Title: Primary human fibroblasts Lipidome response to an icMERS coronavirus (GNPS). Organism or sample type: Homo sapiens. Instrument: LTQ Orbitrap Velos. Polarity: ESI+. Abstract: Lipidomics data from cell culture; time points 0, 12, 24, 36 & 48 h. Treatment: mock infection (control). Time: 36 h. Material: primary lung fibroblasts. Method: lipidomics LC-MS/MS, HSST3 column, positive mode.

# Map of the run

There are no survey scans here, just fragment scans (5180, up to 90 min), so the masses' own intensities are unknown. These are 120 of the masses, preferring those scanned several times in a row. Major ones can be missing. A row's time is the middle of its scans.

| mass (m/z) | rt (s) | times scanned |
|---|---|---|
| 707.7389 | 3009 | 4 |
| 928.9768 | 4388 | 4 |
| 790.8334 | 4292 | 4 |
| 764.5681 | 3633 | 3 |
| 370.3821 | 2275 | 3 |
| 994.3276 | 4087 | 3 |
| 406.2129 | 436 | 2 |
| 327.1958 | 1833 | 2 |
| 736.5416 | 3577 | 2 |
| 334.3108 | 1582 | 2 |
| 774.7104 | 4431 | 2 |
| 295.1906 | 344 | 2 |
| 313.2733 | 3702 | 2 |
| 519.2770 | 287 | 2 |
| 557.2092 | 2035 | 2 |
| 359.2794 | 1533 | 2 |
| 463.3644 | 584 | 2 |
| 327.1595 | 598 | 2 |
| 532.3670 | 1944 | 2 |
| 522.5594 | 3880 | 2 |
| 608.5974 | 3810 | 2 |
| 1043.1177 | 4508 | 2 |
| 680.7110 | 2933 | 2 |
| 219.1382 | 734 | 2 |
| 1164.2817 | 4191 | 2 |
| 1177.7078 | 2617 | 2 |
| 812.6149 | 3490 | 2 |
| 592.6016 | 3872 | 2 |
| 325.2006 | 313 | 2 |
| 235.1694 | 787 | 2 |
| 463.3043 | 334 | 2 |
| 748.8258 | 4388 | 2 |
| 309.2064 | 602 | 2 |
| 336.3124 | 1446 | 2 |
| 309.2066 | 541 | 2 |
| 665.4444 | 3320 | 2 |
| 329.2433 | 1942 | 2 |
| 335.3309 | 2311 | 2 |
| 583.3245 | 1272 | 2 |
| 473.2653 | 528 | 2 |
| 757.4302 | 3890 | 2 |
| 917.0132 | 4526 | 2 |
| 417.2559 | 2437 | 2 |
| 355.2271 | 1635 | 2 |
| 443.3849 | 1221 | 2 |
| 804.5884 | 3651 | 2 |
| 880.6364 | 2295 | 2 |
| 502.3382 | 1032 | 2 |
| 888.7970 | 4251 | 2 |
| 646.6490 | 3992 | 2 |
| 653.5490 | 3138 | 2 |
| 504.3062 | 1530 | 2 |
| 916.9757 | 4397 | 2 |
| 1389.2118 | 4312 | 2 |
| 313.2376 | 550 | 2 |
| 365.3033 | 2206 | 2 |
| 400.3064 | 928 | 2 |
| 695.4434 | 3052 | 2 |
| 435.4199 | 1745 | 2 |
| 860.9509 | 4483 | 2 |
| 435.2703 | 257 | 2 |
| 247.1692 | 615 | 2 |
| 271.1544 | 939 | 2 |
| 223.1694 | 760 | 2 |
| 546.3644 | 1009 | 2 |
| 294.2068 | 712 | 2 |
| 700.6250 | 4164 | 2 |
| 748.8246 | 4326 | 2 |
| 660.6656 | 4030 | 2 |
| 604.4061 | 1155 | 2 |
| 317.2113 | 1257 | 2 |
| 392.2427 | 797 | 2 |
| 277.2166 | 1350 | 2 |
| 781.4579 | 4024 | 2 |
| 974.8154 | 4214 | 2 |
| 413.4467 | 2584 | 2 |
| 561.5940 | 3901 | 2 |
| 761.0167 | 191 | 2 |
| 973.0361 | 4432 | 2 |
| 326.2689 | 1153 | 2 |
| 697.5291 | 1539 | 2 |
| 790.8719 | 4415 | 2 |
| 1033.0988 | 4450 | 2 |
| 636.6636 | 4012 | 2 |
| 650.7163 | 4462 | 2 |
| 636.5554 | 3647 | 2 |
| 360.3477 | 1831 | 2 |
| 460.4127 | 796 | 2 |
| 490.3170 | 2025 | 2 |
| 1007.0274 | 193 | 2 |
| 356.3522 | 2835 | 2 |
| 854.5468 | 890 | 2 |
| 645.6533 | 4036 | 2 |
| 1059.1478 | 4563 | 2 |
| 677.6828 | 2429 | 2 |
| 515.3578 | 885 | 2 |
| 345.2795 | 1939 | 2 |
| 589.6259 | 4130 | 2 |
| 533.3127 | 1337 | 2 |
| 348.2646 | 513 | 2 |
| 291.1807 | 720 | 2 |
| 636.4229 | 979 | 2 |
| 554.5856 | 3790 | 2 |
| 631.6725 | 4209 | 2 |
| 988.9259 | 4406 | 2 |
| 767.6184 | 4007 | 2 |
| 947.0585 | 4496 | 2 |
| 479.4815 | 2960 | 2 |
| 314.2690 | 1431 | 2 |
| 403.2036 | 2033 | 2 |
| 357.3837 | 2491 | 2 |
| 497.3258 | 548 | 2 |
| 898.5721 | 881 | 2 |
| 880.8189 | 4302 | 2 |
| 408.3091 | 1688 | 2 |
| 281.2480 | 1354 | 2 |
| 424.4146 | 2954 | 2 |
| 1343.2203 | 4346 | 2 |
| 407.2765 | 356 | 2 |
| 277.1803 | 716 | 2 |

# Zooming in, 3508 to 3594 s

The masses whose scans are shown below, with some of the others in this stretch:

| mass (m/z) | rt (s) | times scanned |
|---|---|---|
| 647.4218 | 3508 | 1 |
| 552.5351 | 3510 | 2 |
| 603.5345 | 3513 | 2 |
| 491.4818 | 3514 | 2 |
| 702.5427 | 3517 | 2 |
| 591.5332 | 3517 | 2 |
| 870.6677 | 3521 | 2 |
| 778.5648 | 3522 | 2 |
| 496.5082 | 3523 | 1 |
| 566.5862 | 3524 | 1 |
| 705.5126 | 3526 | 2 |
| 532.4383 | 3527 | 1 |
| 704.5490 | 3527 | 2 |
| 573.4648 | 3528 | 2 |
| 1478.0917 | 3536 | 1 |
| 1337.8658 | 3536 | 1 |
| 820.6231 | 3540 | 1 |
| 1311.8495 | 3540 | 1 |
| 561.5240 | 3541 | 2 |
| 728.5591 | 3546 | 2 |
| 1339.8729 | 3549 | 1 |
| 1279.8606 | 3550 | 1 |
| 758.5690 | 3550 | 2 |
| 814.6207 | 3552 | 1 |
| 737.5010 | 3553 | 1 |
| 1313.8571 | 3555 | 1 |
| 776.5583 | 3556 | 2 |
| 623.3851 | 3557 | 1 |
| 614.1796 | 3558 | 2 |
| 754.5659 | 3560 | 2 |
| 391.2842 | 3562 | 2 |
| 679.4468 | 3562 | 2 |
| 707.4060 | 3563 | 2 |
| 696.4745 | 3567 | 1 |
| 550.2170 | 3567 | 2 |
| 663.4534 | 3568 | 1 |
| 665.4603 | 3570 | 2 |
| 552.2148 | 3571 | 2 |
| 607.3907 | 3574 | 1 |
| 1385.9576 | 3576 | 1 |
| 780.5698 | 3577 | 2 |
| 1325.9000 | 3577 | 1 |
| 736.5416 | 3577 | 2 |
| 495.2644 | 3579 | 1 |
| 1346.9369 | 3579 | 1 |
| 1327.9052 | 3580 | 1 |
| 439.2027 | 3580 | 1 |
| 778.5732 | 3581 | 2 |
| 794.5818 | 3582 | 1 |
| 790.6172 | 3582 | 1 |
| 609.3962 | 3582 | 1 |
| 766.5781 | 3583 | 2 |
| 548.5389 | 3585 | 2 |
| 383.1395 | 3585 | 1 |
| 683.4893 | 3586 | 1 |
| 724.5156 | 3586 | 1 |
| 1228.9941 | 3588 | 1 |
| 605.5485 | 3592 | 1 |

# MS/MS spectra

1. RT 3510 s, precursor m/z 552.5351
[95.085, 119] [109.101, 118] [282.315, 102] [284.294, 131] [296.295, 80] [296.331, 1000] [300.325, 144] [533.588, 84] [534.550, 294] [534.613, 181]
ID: Tentatively the lipid Cer 35:1;O2 (C35H69NO3, [M+H]+). Confidence 0.61.
Annotated peaks:
95.085: C7H11+
109.101: C8H13+
282.315: C19H40N+
284.294: C18H38NO+
296.295: C19H38NO+
296.331: C20H42N+
300.325: C19H42NO+

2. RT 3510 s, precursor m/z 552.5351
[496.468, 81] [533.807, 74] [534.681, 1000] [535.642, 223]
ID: Best ion formula, uncertain: C35H70NO3+. This scan alone may not settle the call.

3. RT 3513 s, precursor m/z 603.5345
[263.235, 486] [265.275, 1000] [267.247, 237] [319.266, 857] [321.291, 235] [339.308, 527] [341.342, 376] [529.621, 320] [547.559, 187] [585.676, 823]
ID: Best ion formula, uncertain: C39H71O4+.

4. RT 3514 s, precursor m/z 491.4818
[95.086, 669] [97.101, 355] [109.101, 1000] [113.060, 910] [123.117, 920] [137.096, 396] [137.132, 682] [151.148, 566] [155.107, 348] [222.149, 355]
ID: Best ion formula, uncertain: C33H63O2+. Confidence 0.79.
Annotated peaks:
95.086: C7H11+
97.101: C7H13+
109.101: C8H13+
113.060: C6H9O2+
123.117: C9H15+
137.096: C9H13O+
137.132: C10H17+
151.148: C11H19+
155.107: C9H15O2+

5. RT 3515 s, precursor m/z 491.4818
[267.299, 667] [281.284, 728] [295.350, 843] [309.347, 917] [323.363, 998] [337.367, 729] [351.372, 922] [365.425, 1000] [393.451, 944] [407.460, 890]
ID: Best ion formula, uncertain: C33H63O2+. This scan alone may not settle the call. Some main peaks are unassigned, so the spectrum may be mixed.

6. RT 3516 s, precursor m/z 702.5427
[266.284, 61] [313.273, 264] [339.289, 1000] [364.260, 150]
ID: Composition C39H77NO7P+; not identified further. Confidence 0.99.
Annotated peaks:
266.284: C18H36N+
313.273: C19H37O3+
339.289: C21H39O3+
364.260: C18H39NO4P+

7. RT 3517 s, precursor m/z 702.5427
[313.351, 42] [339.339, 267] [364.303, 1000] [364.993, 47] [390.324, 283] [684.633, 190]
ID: Best ion formula, uncertain: C39H77NO7P+.

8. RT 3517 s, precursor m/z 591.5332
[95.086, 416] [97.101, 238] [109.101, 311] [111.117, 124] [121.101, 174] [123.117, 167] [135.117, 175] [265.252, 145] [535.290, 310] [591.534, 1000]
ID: C38H71O4+; most likely C38H72O5 as [M+H-H2O]+. No structure assigned. Confidence 0.93. Class: Glycerolipids.
Annotated peaks:
95.086: C7H11+
97.101: C7H13+
109.101: C8H13+
111.117: C8H15+
121.101: C9H13+
123.117: C9H15+
135.117: C10H15+
265.252: C18H33O+
591.534: C38H71O4+ precursor

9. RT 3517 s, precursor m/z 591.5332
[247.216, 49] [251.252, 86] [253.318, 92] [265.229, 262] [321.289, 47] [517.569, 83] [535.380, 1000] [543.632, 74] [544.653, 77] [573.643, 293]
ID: Composition C38H71O4+; not identified further. This scan alone may not settle the call.

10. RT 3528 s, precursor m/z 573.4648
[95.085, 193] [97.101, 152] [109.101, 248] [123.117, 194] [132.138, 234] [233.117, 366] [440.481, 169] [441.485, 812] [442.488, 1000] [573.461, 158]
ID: By mass alone: 132.138 C7H18NO+, 123.117 C9H15+, 109.101 C8H13+, 97.101 C7H13+, 95.085 C7H11+.

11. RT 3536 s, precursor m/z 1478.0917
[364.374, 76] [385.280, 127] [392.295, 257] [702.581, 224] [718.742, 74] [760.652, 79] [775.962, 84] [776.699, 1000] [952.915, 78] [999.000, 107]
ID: Best ion formula, uncertain: C82H156N2NaO14P2+. This ion alone may not settle the call. Some main peaks are unassigned, so the spectrum may be mixed.

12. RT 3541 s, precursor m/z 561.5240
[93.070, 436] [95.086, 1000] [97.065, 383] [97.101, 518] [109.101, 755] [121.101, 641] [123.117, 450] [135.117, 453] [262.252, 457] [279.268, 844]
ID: C37H69O3+; most likely C37H68O3 as [M+H]+. No structure assigned. Confidence 0.80.
Annotated peaks:
93.070: C7H9+
95.086: C7H11+
97.065: C6H9O+
97.101: C7H13+
109.101: C8H13+
121.101: C9H13+
123.117: C9H15+
135.117: C10H15+
279.268: C19H35O+

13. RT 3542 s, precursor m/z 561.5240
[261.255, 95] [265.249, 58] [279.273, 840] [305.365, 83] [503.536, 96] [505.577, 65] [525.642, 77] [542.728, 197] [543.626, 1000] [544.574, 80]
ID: Best ion formula, uncertain: C37H69O3+. This scan alone may not settle the call. Some main peaks are unassigned, so the spectrum may be mixed.

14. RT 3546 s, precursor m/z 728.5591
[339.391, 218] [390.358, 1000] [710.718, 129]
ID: C41H79NO7P+; most likely C41H78NO7P as [M+H]+. No structure assigned. Confidence 0.93. Class: Glycerophospholipids. This scan alone may not settle the call.
Annotated peaks:
390.358: C22H48NO4+

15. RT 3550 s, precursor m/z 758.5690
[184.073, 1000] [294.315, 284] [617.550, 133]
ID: Best ion formula, uncertain: C42H81NO8P+. This scan alone may not settle the call. Confidence 0.71.
Annotated peaks:
184.073: C5H15NO4P+
294.315: C20H40N+
617.550: C40H73O4+

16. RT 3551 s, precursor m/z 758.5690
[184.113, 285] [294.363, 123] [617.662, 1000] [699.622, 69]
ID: Best ion formula, uncertain: C42H81NO8P+. This scan alone may not settle the call. Some main peaks are unassigned, so the spectrum may be mixed.

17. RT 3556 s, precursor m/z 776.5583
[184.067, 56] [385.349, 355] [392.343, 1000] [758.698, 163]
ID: Composition C45H79NO7P+; not identified further. Confidence 0.98. Class: Glycerophospholipids. This scan alone may not settle the call.
Annotated peaks:
385.349: C27H45O+

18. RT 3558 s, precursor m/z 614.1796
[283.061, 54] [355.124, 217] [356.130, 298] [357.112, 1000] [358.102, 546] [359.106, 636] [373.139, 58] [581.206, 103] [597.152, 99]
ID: Formula candidates: C29H32N3O10S+, score 0.13.

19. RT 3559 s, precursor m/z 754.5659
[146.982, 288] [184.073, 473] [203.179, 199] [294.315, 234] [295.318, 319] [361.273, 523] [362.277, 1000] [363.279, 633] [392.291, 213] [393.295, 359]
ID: Unassigned.

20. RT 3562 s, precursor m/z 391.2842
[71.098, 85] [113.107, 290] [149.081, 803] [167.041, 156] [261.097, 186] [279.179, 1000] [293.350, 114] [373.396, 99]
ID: Best ion formula, uncertain: C24H39O4+. This scan alone may not settle the call.

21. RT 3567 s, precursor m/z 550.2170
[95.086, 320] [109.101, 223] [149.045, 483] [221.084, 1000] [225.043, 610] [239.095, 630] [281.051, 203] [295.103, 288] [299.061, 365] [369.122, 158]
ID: By mass alone: 109.101 C8H13+, 95.086 C7H11+.

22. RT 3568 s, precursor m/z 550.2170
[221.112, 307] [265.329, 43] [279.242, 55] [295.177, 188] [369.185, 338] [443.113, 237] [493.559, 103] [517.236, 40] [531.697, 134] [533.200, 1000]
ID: Likely siloxane background ion. This scan alone may not settle the call. Confidence 0.93.

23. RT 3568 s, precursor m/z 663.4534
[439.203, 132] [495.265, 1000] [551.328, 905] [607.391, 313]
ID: Likely Tris(2,4-di-tert-butylphenyl)phosphate, CC(C)(C)c1ccc(OP(=O)(Oc2ccc(C(C)(C)C)cc2C(C)(C)C)Oc2ccc(C(C)(C)C)cc2C(C)(C)C)c(C(C)(C)C)c1 or a close isomer (C42H63O4P, [M+H]+). Confidence 0.75. Class: Organic phosphoric acids and derivatives.
Ranked candidates for C42H63O4P [M+H]+:
Tris(2,4-di-tert-butylphenyl)phosphate, CC(C)(C)c1ccc(OP(=O)(Oc2ccc(C(C)(C)C)cc2C(C)(C)C)Oc2ccc(C(C)(C)C)cc2C(C)(C)C)c(C(C)(C)C)c1 40%
tris(3,5-ditert-butylphenyl) phosphate, CC(C)(C)c1cc(OP(=O)(Oc2cc(C(C)(C)C)cc(C(C)(C)C)c2)Oc2cc(C(C)(C)C)cc(C(C)(C)C)c2)cc(C(C)(C)C)c1 4%
not listed 56%
Annotated peaks:
439.203: C26H32O4P+
495.265: C30H40O4P+
551.328: C34H48O4P+
607.391: C38H56O4P+ (loss of C4H8)

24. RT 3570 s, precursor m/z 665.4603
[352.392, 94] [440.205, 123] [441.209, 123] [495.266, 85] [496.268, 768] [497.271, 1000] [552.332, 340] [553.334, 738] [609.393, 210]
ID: Best ion formula, uncertain: C42H64O4P+. What was isolated is the M+2 isotope of that ion.

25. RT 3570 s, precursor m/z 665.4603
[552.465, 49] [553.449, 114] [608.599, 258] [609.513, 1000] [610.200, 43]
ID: Composition C42H64O4P+; not identified further. What was isolated is the M+2 isotope of that ion.

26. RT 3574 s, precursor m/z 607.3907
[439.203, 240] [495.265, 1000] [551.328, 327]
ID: C38H56O4P+; most likely C38H55O4P as [M+H]+. No structure assigned. Confidence 0.88. Class: Organic phosphoric acids and derivatives.
Ranked candidates for C38H55O4P [M+H]+:
CC(C)(C)c1ccc(OP(=O)(Oc2ccc(C(C)(C)C)cc2C(C)(C)C)Oc2ccc(C(C)(C)C)cc2C(C)(C)C)cc1 (in silico) 16%
(2-tert-butylphenyl) bis(2,4-ditert-butylphenyl) phosphate, CC(C)(C)c1ccc(OP(=O)(Oc2ccccc2C(C)(C)C)Oc2ccc(C(C)(C)C)cc2C(C)(C)C)c(C(C)(C)C)c1 4%
not listed 80%
Annotated peaks:
439.203: C26H32O4P+
495.265: C30H40O4P+
551.328: C34H48O4P+ (loss of C4H8)

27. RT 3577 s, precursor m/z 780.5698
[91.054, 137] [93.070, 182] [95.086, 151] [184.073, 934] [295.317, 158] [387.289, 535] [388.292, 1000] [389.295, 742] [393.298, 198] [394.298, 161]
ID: By mass alone: 95.086 C7H11+, 93.070 C7H9+, 91.054 C7H7+.

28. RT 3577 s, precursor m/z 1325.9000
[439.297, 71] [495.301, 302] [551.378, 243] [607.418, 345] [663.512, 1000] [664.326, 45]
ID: Best ion formula, uncertain: C84H127O8P2+. This ion alone may not settle the call. Some main peaks are unassigned, so the spectrum may be mixed.

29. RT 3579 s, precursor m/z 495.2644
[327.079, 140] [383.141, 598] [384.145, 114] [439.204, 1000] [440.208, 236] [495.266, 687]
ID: [M+H]+ of C30H39O4P; a weak lead is tris(4-tert-butylphenyl) phosphate, CC(C)(C)c1ccc(OP(=O)(Oc2ccc(C(C)(C)C)cc2)Oc2ccc(C(C)(C)C)cc2)cc1 or something close to it. Confidence 0.51. Class: Organic phosphoric acids and derivatives.
Ranked candidates for C30H39O4P [M+H]+:
tris(4-tert-butylphenyl) phosphate, CC(C)(C)c1ccc(OP(=O)(Oc2ccc(C(C)(C)C)cc2)Oc2ccc(C(C)(C)C)cc2)cc1 33%
Tris(tert-butylphenyl) phosphate, CC(C)(C)c1ccccc1OP(=O)(Oc1ccccc1C(C)(C)C)Oc1ccccc1C(C)(C)C 9%
tris[4-(2-methylpropyl)phenyl] phosphate, CC(C)Cc1ccc(OP(=O)(Oc2ccc(CC(C)C)cc2)Oc2ccc(CC(C)C)cc2)cc1 6%
not listed 52%
Annotated peaks:
327.079: C18H16O4P+
383.141: C22H24O4P+
439.204: C26H32O4P+ (loss of C4H8)
495.266: C30H40O4P+ precursor

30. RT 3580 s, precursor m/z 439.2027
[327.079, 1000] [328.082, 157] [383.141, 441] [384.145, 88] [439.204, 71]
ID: C26H32O4P+; most likely C26H31O4P as [M+H]+. No structure assigned. Confidence 0.78.
Annotated peaks:
327.079: C18H16O4P+
383.141: C22H24O4P+ (loss of C4H8)
439.204: C26H32O4P+ precursor

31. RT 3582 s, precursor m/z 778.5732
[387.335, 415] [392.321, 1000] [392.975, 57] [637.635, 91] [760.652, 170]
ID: Composition C45H81NO7P+; not identified further. Confidence 0.97. Class: Glycerophospholipids. This scan alone may not settle the call.

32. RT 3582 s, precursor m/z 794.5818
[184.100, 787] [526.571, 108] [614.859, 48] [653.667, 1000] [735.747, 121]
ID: Best ion formula, uncertain: C44H86KNO6P+. This ion alone may not settle the call. Some main peaks are unassigned, so the spectrum may be mixed.

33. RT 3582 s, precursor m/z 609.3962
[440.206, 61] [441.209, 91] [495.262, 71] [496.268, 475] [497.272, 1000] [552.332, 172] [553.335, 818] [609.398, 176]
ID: Best ion formula, uncertain: C38H56O4P+. What was isolated is the M+2 isotope of that ion.

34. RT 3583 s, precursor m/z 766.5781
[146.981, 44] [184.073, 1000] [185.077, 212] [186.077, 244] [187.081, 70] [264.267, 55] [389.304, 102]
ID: Best ion formula, uncertain: C44H81NO7P+. Confidence 0.51.
Annotated peaks:
184.073: C5H15NO4P+
264.267: C18H34N+
389.304: C25H41O3+

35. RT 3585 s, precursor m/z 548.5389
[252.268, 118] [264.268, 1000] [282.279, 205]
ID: Level 3: Cer 18:1;O2/18:0 | C36H71NO3 | [M+H-H2O]+.
Annotated peaks:
252.268: C17H34N+
264.268: C18H34N+
282.279: C18H36NO+

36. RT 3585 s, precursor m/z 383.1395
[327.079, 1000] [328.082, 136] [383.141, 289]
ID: C22H24O4P+; most likely C22H23O4P as [M+H]+. No structure assigned. This scan alone may not settle the call. Confidence 0.89.
Ranked candidates for C22H23O4P [M+H]+:
(2-tert-butylphenyl) diphenyl phosphate, CC(C)(C)c1ccccc1OP(=O)(Oc1ccccc1)Oc1ccccc1 25%
(4-tert-butylphenyl) diphenyl phosphate, CC(C)(C)c1ccc(OP(=O)(Oc2ccccc2)Oc2ccccc2)cc1 18%
not listed 57%
Annotated peaks:
327.079: C18H16O4P+ (loss of C4H8)
383.141: C22H24O4P+ precursor

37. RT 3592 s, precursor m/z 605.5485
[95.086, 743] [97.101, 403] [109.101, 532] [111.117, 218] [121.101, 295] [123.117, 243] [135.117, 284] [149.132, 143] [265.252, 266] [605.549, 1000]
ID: C39H73O4+; most likely C39H74O5 as [M+H-H2O]+. No structure assigned. Confidence 0.95. Class: Glycerolipids.
Annotated peaks:
95.086: C7H11+
97.101: C7H13+
109.101: C8H13+
111.117: C8H15+
121.101: C9H13+
123.117: C9H15+
135.117: C10H15+
149.132: C11H17+
265.252: C18H33O+
605.549: C39H73O4+ precursor

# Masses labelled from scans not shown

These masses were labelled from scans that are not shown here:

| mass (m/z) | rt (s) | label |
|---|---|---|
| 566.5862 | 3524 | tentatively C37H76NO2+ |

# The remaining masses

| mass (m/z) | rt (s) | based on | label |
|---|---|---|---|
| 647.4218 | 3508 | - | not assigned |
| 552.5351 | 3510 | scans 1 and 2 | tentatively Cer 35:1;O2, C35H69NO3 [M+H]+ |
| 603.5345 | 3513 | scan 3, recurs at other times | tentatively C39H71O4+ (perhaps background, or a peak's tail) |
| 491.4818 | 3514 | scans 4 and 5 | tentatively C33H63O2+ |
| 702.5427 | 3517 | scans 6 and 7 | C39H77NO7P+ |
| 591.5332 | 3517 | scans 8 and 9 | probably C38H72O5 [M+H-H2O]+ |
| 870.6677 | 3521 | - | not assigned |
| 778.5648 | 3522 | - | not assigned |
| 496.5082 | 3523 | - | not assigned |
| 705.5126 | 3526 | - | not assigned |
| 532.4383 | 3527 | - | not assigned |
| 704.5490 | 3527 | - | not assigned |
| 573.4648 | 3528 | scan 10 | not assigned |
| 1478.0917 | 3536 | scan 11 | tentatively C82H156N2NaO14P2+ (the spectrum may be mixed) |
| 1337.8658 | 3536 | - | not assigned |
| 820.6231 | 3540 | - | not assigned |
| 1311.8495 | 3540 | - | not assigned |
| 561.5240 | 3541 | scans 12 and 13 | probably C37H68O3 [M+H]+ |
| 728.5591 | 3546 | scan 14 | probably C41H78NO7P [M+H]+ |
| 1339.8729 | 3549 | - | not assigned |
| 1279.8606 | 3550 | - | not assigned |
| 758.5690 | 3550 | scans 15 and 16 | tentatively C42H81NO8P+ |
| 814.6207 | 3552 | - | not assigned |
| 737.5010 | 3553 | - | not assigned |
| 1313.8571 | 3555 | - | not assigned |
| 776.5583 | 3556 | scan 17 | probably C45H79NO7P+ |
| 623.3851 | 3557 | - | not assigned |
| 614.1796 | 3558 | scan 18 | not assigned |
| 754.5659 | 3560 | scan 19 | not assigned |
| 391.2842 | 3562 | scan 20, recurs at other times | tentatively C24H39O4+ (perhaps background, or a peak's tail) |
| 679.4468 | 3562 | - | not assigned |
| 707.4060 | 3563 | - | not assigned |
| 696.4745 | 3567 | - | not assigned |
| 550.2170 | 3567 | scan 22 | probably a siloxane background ion |
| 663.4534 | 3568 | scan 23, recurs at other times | likely Tris(2,4-di-tert-butylphenyl)phosphate or an isomer, C42H63O4P [M+H]+, usually a lab contaminant (perhaps background, or a peak's tail) |
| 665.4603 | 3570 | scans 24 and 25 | perhaps an isotope peak of C42H64O4P+ |
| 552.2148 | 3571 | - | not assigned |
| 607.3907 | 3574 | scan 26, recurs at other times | probably C38H55O4P [M+H]+ (perhaps background, or a peak's tail) |
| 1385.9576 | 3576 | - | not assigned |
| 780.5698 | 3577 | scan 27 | not assigned |
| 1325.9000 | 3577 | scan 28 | tentatively C84H127O8P2+ (the spectrum may be mixed) |
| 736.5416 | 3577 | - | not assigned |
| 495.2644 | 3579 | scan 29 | tentatively tris(4-tert-butylphenyl) phosphate or an isomer, C30H39O4P [M+H]+, usually a lab contaminant |
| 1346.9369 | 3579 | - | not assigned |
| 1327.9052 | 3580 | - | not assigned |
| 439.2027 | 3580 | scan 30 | probably C26H31O4P [M+H]+ |
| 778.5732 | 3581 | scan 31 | probably C45H81NO7P+ |
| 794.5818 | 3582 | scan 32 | tentatively C44H86KNO6P+ (the spectrum may be mixed) |
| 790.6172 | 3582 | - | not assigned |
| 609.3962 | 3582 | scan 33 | perhaps an isotope peak of C38H56O4P+ |
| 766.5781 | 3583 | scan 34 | tentatively C44H81NO7P+ |
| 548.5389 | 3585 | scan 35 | Cer 18:1;O2/18:0, C36H71NO3 [M+H-H2O]+ |
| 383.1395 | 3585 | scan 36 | probably C22H23O4P [M+H]+ |
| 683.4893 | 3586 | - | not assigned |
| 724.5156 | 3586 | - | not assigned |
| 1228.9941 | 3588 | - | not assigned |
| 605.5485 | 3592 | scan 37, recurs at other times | probably C39H74O5 [M+H-H2O]+ (perhaps background, or a peak's tail) |